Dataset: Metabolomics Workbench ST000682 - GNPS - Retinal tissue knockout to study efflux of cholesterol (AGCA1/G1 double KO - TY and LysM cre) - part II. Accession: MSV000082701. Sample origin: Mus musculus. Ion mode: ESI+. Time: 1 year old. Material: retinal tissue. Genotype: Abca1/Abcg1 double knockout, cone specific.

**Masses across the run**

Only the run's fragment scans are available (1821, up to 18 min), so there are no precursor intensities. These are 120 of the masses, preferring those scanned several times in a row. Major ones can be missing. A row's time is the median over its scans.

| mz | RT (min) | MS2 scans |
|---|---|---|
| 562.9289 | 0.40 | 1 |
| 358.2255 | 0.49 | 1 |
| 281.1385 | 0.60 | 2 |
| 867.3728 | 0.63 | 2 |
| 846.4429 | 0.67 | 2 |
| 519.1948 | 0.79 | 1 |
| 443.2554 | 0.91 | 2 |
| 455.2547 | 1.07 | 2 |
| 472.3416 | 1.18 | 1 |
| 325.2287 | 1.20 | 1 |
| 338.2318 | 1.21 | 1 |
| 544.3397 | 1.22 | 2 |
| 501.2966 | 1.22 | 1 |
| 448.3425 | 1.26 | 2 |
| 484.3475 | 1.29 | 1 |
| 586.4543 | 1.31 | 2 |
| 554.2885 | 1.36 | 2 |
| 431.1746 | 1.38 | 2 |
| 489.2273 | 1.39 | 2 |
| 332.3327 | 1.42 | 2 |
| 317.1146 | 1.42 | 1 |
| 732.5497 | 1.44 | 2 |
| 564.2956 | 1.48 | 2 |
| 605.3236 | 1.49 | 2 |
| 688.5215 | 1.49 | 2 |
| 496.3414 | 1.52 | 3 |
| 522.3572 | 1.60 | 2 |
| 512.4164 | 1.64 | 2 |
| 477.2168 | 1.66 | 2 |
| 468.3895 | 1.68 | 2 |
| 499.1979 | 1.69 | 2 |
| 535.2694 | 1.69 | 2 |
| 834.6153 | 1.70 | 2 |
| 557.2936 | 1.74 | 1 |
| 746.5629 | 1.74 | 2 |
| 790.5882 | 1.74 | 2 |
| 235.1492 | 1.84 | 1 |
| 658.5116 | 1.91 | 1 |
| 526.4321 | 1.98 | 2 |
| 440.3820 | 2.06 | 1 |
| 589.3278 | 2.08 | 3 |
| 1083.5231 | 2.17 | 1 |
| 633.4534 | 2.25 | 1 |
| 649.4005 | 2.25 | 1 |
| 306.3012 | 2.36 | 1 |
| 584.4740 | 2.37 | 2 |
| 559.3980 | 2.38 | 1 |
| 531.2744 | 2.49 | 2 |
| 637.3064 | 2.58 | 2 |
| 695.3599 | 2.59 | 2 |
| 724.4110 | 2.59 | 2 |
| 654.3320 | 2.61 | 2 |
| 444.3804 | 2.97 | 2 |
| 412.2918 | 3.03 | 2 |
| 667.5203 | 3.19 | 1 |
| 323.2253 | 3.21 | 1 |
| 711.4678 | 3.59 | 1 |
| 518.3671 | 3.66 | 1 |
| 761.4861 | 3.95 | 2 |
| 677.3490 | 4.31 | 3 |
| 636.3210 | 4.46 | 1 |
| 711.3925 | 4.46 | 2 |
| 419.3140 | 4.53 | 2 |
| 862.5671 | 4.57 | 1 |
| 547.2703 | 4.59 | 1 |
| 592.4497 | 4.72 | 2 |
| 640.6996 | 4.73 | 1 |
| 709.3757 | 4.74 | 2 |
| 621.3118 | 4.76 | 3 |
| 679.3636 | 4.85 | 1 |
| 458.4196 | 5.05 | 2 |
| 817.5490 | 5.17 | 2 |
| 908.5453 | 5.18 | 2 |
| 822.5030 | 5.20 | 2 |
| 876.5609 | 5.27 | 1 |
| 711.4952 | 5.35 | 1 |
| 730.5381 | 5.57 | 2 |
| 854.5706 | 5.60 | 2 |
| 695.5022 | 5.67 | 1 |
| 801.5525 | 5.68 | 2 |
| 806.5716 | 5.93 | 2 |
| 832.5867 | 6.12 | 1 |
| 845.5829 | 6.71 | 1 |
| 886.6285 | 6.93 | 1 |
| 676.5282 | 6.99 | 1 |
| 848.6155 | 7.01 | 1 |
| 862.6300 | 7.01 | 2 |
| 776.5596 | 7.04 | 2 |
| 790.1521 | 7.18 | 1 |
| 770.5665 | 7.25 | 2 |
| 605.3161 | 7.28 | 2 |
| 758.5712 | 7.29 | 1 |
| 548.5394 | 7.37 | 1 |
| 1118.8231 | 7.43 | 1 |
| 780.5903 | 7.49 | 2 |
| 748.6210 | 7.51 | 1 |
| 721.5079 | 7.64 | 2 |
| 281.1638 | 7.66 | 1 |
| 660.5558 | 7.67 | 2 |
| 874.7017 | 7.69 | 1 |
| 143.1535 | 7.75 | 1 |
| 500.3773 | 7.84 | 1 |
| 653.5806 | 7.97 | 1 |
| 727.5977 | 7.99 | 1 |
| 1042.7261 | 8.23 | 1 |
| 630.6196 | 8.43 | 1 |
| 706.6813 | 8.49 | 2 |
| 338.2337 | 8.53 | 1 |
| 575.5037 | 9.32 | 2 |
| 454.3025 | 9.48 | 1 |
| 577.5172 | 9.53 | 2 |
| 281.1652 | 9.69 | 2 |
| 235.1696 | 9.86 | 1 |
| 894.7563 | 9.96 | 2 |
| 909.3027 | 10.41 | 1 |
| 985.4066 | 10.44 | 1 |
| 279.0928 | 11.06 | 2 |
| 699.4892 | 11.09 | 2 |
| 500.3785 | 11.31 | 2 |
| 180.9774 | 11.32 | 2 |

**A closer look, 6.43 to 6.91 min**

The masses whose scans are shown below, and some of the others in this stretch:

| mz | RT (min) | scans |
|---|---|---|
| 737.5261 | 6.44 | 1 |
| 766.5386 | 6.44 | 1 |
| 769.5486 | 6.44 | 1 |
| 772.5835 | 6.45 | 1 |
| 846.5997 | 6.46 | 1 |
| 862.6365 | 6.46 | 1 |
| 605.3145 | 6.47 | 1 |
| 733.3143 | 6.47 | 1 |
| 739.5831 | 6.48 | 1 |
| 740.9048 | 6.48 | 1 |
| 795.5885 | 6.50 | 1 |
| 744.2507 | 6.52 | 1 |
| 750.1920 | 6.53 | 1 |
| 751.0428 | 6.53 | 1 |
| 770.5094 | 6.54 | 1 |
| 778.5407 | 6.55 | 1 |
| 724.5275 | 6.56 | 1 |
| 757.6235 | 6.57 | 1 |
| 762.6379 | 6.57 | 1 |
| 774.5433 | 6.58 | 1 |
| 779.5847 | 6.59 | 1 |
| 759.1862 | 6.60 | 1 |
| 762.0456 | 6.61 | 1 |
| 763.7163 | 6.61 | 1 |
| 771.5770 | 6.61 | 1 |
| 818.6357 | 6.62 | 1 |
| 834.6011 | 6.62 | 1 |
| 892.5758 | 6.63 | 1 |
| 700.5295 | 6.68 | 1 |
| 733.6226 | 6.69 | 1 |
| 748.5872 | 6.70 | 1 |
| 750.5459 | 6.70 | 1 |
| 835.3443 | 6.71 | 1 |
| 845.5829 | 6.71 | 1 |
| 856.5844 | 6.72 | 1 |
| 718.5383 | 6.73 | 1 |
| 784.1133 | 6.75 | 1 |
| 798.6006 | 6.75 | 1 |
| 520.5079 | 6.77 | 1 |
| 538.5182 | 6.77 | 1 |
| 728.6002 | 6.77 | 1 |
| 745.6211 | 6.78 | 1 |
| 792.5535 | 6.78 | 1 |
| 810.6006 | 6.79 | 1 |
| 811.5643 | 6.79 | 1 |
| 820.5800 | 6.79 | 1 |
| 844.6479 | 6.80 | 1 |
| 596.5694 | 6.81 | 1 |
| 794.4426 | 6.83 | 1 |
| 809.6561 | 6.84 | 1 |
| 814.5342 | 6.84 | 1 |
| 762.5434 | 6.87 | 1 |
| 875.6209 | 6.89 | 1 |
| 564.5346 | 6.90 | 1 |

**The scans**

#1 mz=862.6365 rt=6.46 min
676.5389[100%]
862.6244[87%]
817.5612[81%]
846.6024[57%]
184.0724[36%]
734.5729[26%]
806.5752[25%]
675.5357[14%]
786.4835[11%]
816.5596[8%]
Tentatively the lipid PC 42:6 (C50H88NO8P, [M+H]+).
Peaks: m/z 184.0724 C5H15NO4P+; m/z 846.6024 C49H85NO8P+ (loss of CH4); m/z 862.6244 C50H89NO8P+ (precursor)

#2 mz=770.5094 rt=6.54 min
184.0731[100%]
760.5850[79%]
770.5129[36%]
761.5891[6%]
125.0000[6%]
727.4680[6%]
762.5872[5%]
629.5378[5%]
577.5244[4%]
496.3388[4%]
Tentative composition C45H73NO7P+. A better scan would help confirm this.
Peaks: m/z 125.0000 C2H6O4P+; m/z 184.0731 C5H15NO4P+; m/z 496.3388 C24H51NO7P+; m/z 727.4680 C43H68O7P+ (loss of C2H5N); m/z 770.5129 C45H73NO7P+ (precursor)

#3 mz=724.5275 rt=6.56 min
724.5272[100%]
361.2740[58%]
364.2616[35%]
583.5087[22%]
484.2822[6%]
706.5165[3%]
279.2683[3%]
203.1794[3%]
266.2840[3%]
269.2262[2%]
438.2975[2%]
Ion formula C41H75NO7P+; adduct and structure open. Likely class: Glycerophospholipids.
Peaks: m/z 203.1794 C15H23+; m/z 266.2840 C18H36N+; m/z 269.2262 C20H29+; m/z 279.2683 C19H35O+; m/z 361.2740 C23H37O3+; m/z 484.2822 C25H43NO6P+; m/z 583.5087 C39H67O3+; m/z 706.5165 C41H73NO6P+ (loss of H2O); m/z 724.5272 C41H75NO7P+ (precursor)

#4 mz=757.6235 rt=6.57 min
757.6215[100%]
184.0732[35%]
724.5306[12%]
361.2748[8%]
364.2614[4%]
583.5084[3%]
[M+H]+ of SM 38:2;O2, C43H85N2O6P (rule-based lipid annotation).
Peaks: m/z 184.0732 C5H15NO4P+; m/z 757.6215 C43H86N2O6P+ (precursor)

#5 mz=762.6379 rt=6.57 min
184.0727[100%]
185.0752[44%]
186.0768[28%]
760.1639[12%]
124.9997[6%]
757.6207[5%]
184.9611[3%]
Level 3: PC O-35:0 | C43H88NO7P | [M+H]+.
Peaks: m/z 124.9997 C2H6O4P+; m/z 184.0727 C5H15NO4P+

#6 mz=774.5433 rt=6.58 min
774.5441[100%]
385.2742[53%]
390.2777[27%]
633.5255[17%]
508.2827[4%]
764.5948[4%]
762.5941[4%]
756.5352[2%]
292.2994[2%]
Ion formula C45H77NO7P+; adduct and structure open. Likely class: Glycerophospholipids.
Peaks: m/z 385.2742 C25H37O3+; m/z 508.2827 C27H43NO6P+; m/z 633.5255 C43H69O3+; m/z 756.5352 C45H75NO6P+ (loss of H2O); m/z 774.5441 C45H77NO7P+ (precursor)

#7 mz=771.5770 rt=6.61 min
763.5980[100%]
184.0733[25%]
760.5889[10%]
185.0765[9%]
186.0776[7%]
Tentative composition C41H85KN2O6P+. Another ion of the same compound would help confirm this. Much of the strong signal is not assigned to this ion.

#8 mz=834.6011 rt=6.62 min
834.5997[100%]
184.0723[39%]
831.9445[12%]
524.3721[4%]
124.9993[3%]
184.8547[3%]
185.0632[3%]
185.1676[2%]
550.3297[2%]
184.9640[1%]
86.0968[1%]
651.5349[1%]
phosphatidylcholine; PC 40:6; C48H84NO8P; [M+H]+. Sum composition; the individual chains are not resolved.
Peaks: m/z 124.9993 C2H6O4P+; m/z 184.0723 C5H15NO4P+; m/z 550.3297 C30H49NO6P+; m/z 834.5997 C48H85NO8P+ (precursor)

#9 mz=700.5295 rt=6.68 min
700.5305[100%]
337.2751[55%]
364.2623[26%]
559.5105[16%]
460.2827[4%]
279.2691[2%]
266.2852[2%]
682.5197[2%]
Ion formula C39H75NO7P+; adduct and structure open. Likely class: Glycerophospholipids.
Peaks: m/z 337.2751 C21H37O3+; m/z 460.2827 C23H43NO6P+; m/z 559.5105 C37H67O3+; m/z 700.5305 C39H75NO7P+ (precursor)

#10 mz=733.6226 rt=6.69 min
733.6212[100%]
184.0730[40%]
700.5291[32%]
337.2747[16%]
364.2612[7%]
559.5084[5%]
Lipid: SM 36:0;O2 (C41H85N2O6P, [M+H]+). Sum composition; the individual chains are not resolved.
Peaks: m/z 184.0730 C5H15NO4P+; m/z 364.2612 C18H39NO4P+; m/z 733.6212 C41H86N2O6P+ (precursor)

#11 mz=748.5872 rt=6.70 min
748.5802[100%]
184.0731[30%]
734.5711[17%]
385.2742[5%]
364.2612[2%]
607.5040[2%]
Fragments are those of a phosphatidylcholine. Mass fits PC 33:0, C41H82NO8P, as [M+H]+.
Peaks: m/z 184.0731 C5H15NO4P+; m/z 364.2612 C18H39NO4P+; m/z 385.2742 C25H37O3+; m/z 607.5040 C34H72O6P+; m/z 734.5711 C40H81NO8P+ (loss of CH2); m/z 748.5802 C41H83NO8P+ (precursor)

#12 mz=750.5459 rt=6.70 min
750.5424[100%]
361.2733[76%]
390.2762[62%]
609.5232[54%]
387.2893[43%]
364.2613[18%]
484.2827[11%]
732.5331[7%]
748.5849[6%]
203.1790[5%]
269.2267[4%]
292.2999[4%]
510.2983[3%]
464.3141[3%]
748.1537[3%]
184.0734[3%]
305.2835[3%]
C43H77NO7P+; most likely C43H76NO7P as [M+H]+. No structure assigned.
Peaks: m/z 203.1790 C15H23+; m/z 269.2267 C20H29+; m/z 292.2999 C20H38N+; m/z 361.2733 C23H37O3+; m/z 387.2893 C25H39O3+; m/z 390.2762 C20H41NO4P+; m/z 464.3141 C23H47NO6P+; m/z 484.2827 C25H43NO6P+; m/z 510.2983 C27H45NO6P+; m/z 609.5232 C41H69O3+; m/z 732.5331 C43H75NO6P+ (loss of H2O); m/z 750.5424 C43H77NO7P+ (precursor)

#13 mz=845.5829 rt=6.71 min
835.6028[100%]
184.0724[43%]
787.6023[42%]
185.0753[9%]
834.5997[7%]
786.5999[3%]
Tentative composition C48H82N2O8P+. Much of the strong signal is not assigned to this ion.

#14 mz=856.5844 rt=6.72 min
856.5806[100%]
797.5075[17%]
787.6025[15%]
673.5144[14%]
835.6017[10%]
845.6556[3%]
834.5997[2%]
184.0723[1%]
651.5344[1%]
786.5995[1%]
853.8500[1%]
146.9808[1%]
C48H84NNaO8P+; most likely C48H84NO8P as [M+Na]+. No structure assigned. Likely class: Glycerophospholipids.
Peaks: m/z 797.5075 C45H75NaO8P+ (loss of C3H9N); m/z 856.5806 C48H84NNaO8P+ (precursor)

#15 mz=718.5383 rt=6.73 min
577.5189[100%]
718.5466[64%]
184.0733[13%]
Formula only (level 4): ion C39H77NO8P+; adduct uncertain.
Peaks: m/z 184.0733 C5H15NO4P+; m/z 577.5189 C37H69O4+; m/z 718.5466 C39H77NO8P+ (precursor)

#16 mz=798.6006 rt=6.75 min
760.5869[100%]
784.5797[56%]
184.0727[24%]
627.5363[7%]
Tentative composition C45H85NO8P+.
Peaks: m/z 184.0727 C5H15NO4P+; m/z 627.5363 C41H71O4+; m/z 760.5869 C42H83NO8P+ (loss of C3H2)

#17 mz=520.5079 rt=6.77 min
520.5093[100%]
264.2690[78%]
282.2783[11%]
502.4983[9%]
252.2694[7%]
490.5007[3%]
Ion formula C34H66NO2+; adduct and structure open. Likely class: Sphingolipids.
Peaks: m/z 252.2694 C17H34N+; m/z 264.2690 C18H34N+; m/z 282.2783 C18H36NO+; m/z 502.4983 C34H64NO+ (loss of H2O); m/z 520.5093 C34H66NO2+ (precursor)

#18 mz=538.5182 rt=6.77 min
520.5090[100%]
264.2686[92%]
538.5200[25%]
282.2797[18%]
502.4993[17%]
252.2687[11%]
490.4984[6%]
The fragments point to ceramide: Cer 18:1;O2/16:0, C34H67NO3, [M+H]+.
Peaks: m/z 252.2687 C17H34N+; m/z 264.2686 C18H34N+; m/z 282.2797 C18H36NO+; m/z 490.4984 C33H64NO+ (loss of CH4O2); m/z 502.4993 C34H64NO+ (loss of 2 H2O); m/z 520.5090 C34H66NO2+ (loss of H2O); m/z 538.5200 C34H68NO3+ (precursor)

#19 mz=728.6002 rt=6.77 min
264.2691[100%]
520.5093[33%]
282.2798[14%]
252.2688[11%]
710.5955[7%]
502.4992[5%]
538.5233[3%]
Fragments are those of a hexosylceramide. Mass fits HexCer 18:1;O2/18:0, C42H81NO8, as [M+H]+.
Peaks: m/z 252.2688 C17H34N+; m/z 264.2691 C18H34N+; m/z 282.2798 C18H36NO+; m/z 502.4992 C34H64NO+; m/z 520.5093 C34H66NO2+; m/z 710.5955 C42H80NO7+ (loss of H2O)

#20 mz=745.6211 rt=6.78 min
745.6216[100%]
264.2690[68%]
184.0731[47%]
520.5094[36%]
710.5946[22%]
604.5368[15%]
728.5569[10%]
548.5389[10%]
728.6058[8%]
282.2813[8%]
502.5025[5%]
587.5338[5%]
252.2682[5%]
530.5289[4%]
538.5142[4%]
Level 3: SM 37:1;O2 | C42H85N2O6P | [M+H]+.
Peaks: m/z 184.0731 C5H15NO4P+; m/z 252.2682 C17H34N+; m/z 264.2690 C18H34N+; m/z 520.5094 C34H66NO2+; m/z 530.5289 C36H68NO+; m/z 548.5389 C36H70NO2+; m/z 745.6216 C42H86N2O6P+ (precursor)

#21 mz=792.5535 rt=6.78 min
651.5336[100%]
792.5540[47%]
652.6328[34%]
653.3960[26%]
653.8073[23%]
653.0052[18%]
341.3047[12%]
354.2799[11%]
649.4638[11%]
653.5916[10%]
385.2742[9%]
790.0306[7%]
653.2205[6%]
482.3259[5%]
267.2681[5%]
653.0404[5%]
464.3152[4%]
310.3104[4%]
Lipid: PE 40:6 (C45H78NO8P, [M+H]+).
Peaks: m/z 267.2681 C18H35O+; m/z 341.3047 C21H41O3+; m/z 354.2799 C24H36NO+; m/z 385.2742 C25H37O3+; m/z 651.5336 C43H71O4+; m/z 792.5540 C45H79NO8P+ (precursor)

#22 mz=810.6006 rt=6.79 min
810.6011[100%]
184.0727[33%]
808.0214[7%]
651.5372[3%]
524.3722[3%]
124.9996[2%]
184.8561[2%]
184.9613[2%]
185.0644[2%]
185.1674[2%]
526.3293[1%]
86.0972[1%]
Level 3: PC 38:4 | C46H84NO8P | [M+H]+.
Peaks: m/z 124.9996 C2H6O4P+; m/z 184.0727 C5H15NO4P+; m/z 524.3722 C26H55NO7P+; m/z 651.5372 C43H71O4+; m/z 810.6011 C46H85NO8P+ (precursor)

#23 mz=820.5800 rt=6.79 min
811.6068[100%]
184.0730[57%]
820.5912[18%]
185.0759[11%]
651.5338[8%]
Tentative composition C47H83NO8P+. Much of the strong signal is not assigned to this ion.

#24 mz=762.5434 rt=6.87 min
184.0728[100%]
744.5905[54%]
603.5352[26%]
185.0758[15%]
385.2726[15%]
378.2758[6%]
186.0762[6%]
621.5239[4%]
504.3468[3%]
Level 3: PC O-36:7 | C44H76NO7P | [M+H]+.
Peaks: m/z 184.0728 C5H15NO4P+; m/z 378.2758 C19H41NO4P+; m/z 603.5352 C39H71O4+; m/z 621.5239 C42H69O3+

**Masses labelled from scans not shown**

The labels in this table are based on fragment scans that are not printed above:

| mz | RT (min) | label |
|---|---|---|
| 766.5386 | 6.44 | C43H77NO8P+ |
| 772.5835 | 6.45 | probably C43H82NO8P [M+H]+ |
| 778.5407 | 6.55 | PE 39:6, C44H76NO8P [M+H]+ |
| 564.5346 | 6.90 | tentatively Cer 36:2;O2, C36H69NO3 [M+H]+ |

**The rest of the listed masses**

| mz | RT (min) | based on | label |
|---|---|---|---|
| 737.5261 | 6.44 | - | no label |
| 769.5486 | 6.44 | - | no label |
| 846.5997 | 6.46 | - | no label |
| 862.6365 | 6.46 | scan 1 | tentatively PC 42:6, C50H88NO8P [M+H]+ |
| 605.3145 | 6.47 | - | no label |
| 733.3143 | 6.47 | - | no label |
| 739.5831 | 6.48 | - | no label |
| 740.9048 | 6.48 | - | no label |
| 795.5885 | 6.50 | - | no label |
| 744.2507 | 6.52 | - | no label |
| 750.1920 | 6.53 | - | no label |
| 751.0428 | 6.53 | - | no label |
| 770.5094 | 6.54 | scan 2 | tentatively C45H73NO7P+ |
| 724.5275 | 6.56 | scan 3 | C41H75NO7P+ |
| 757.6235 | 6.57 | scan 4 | SM 38:2;O2, C43H85N2O6P [M+H]+ |
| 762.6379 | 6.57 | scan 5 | PC O-35:0, C43H88NO7P [M+H]+ |
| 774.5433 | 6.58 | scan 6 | C45H77NO7P+ |
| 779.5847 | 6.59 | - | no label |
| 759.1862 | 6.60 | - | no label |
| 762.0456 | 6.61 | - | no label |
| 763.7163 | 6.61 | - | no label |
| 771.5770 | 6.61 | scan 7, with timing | probably [M+K]+ of the molecule that gives 733.6226 (SM 36:0;O2) |
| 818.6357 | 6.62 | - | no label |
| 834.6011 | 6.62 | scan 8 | PC 40:6, C48H84NO8P [M+H]+ |
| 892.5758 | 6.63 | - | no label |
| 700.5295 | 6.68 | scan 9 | C39H75NO7P+ |
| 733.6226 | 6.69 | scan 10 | SM 36:0;O2, C41H85N2O6P [M+H]+ |
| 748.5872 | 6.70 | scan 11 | PC 33:0, C41H82NO8P [M+H]+ |
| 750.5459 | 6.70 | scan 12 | probably C43H76NO7P [M+H]+ |
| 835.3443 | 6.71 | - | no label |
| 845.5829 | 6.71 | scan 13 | tentatively C48H82N2O8P+ (the spectrum may be mixed) |
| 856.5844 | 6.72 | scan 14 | probably C48H84NO8P [M+Na]+ |
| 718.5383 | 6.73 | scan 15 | C39H77NO8P+ |
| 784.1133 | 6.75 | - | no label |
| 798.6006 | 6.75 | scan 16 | tentatively C45H85NO8P+ |
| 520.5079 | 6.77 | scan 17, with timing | probably [M+H-H2O]+ of the molecule that gives 538.5182 (Cer 18:1;O2/16:0) |
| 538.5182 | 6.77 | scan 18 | Cer 18:1;O2/16:0, C34H67NO3 [M+H]+ |
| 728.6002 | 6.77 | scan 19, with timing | HexCer 18:1;O2/18:0, C42H81NO8 [M+H]+, though it may just be [M+H-NH3]+ of the molecule that gives 745.6211 (SM 37:1;O2) |
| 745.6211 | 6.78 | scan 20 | SM 37:1;O2, C42H85N2O6P [M+H]+ |
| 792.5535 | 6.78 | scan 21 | PE 40:6, C45H78NO8P [M+H]+ |
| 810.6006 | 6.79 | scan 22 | PC 38:4, C46H84NO8P [M+H]+ |
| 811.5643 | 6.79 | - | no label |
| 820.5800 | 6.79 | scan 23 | tentatively C47H83NO8P+ (the spectrum may be mixed) |
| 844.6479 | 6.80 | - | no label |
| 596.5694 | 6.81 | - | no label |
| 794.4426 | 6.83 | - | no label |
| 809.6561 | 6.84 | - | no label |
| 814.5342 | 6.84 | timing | probably [M+Na]+ of the molecule that gives 792.5535 (PE 40:6) |
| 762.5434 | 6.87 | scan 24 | PC O-36:7, C44H76NO7P [M+H]+ |
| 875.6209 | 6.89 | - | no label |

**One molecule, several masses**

- At 6.69 min, 2 masses probably come from one molecule, SM 36:0;O2 (C41H85N2O6P): 733.6226 [M+H]+ and 771.5770 [M+K]+.
- At 6.77 min, 2 masses probably come from one molecule, Cer 18:1;O2/16:0 (C34H67NO3): 538.5182 [M+H]+ and 520.5079 [M+H-H2O]+.
- At 6.78 min, 2 masses probably come from one molecule, PE 40:6 (C45H78NO8P): 792.5535 [M+H]+ and 814.5342 [M+Na]+.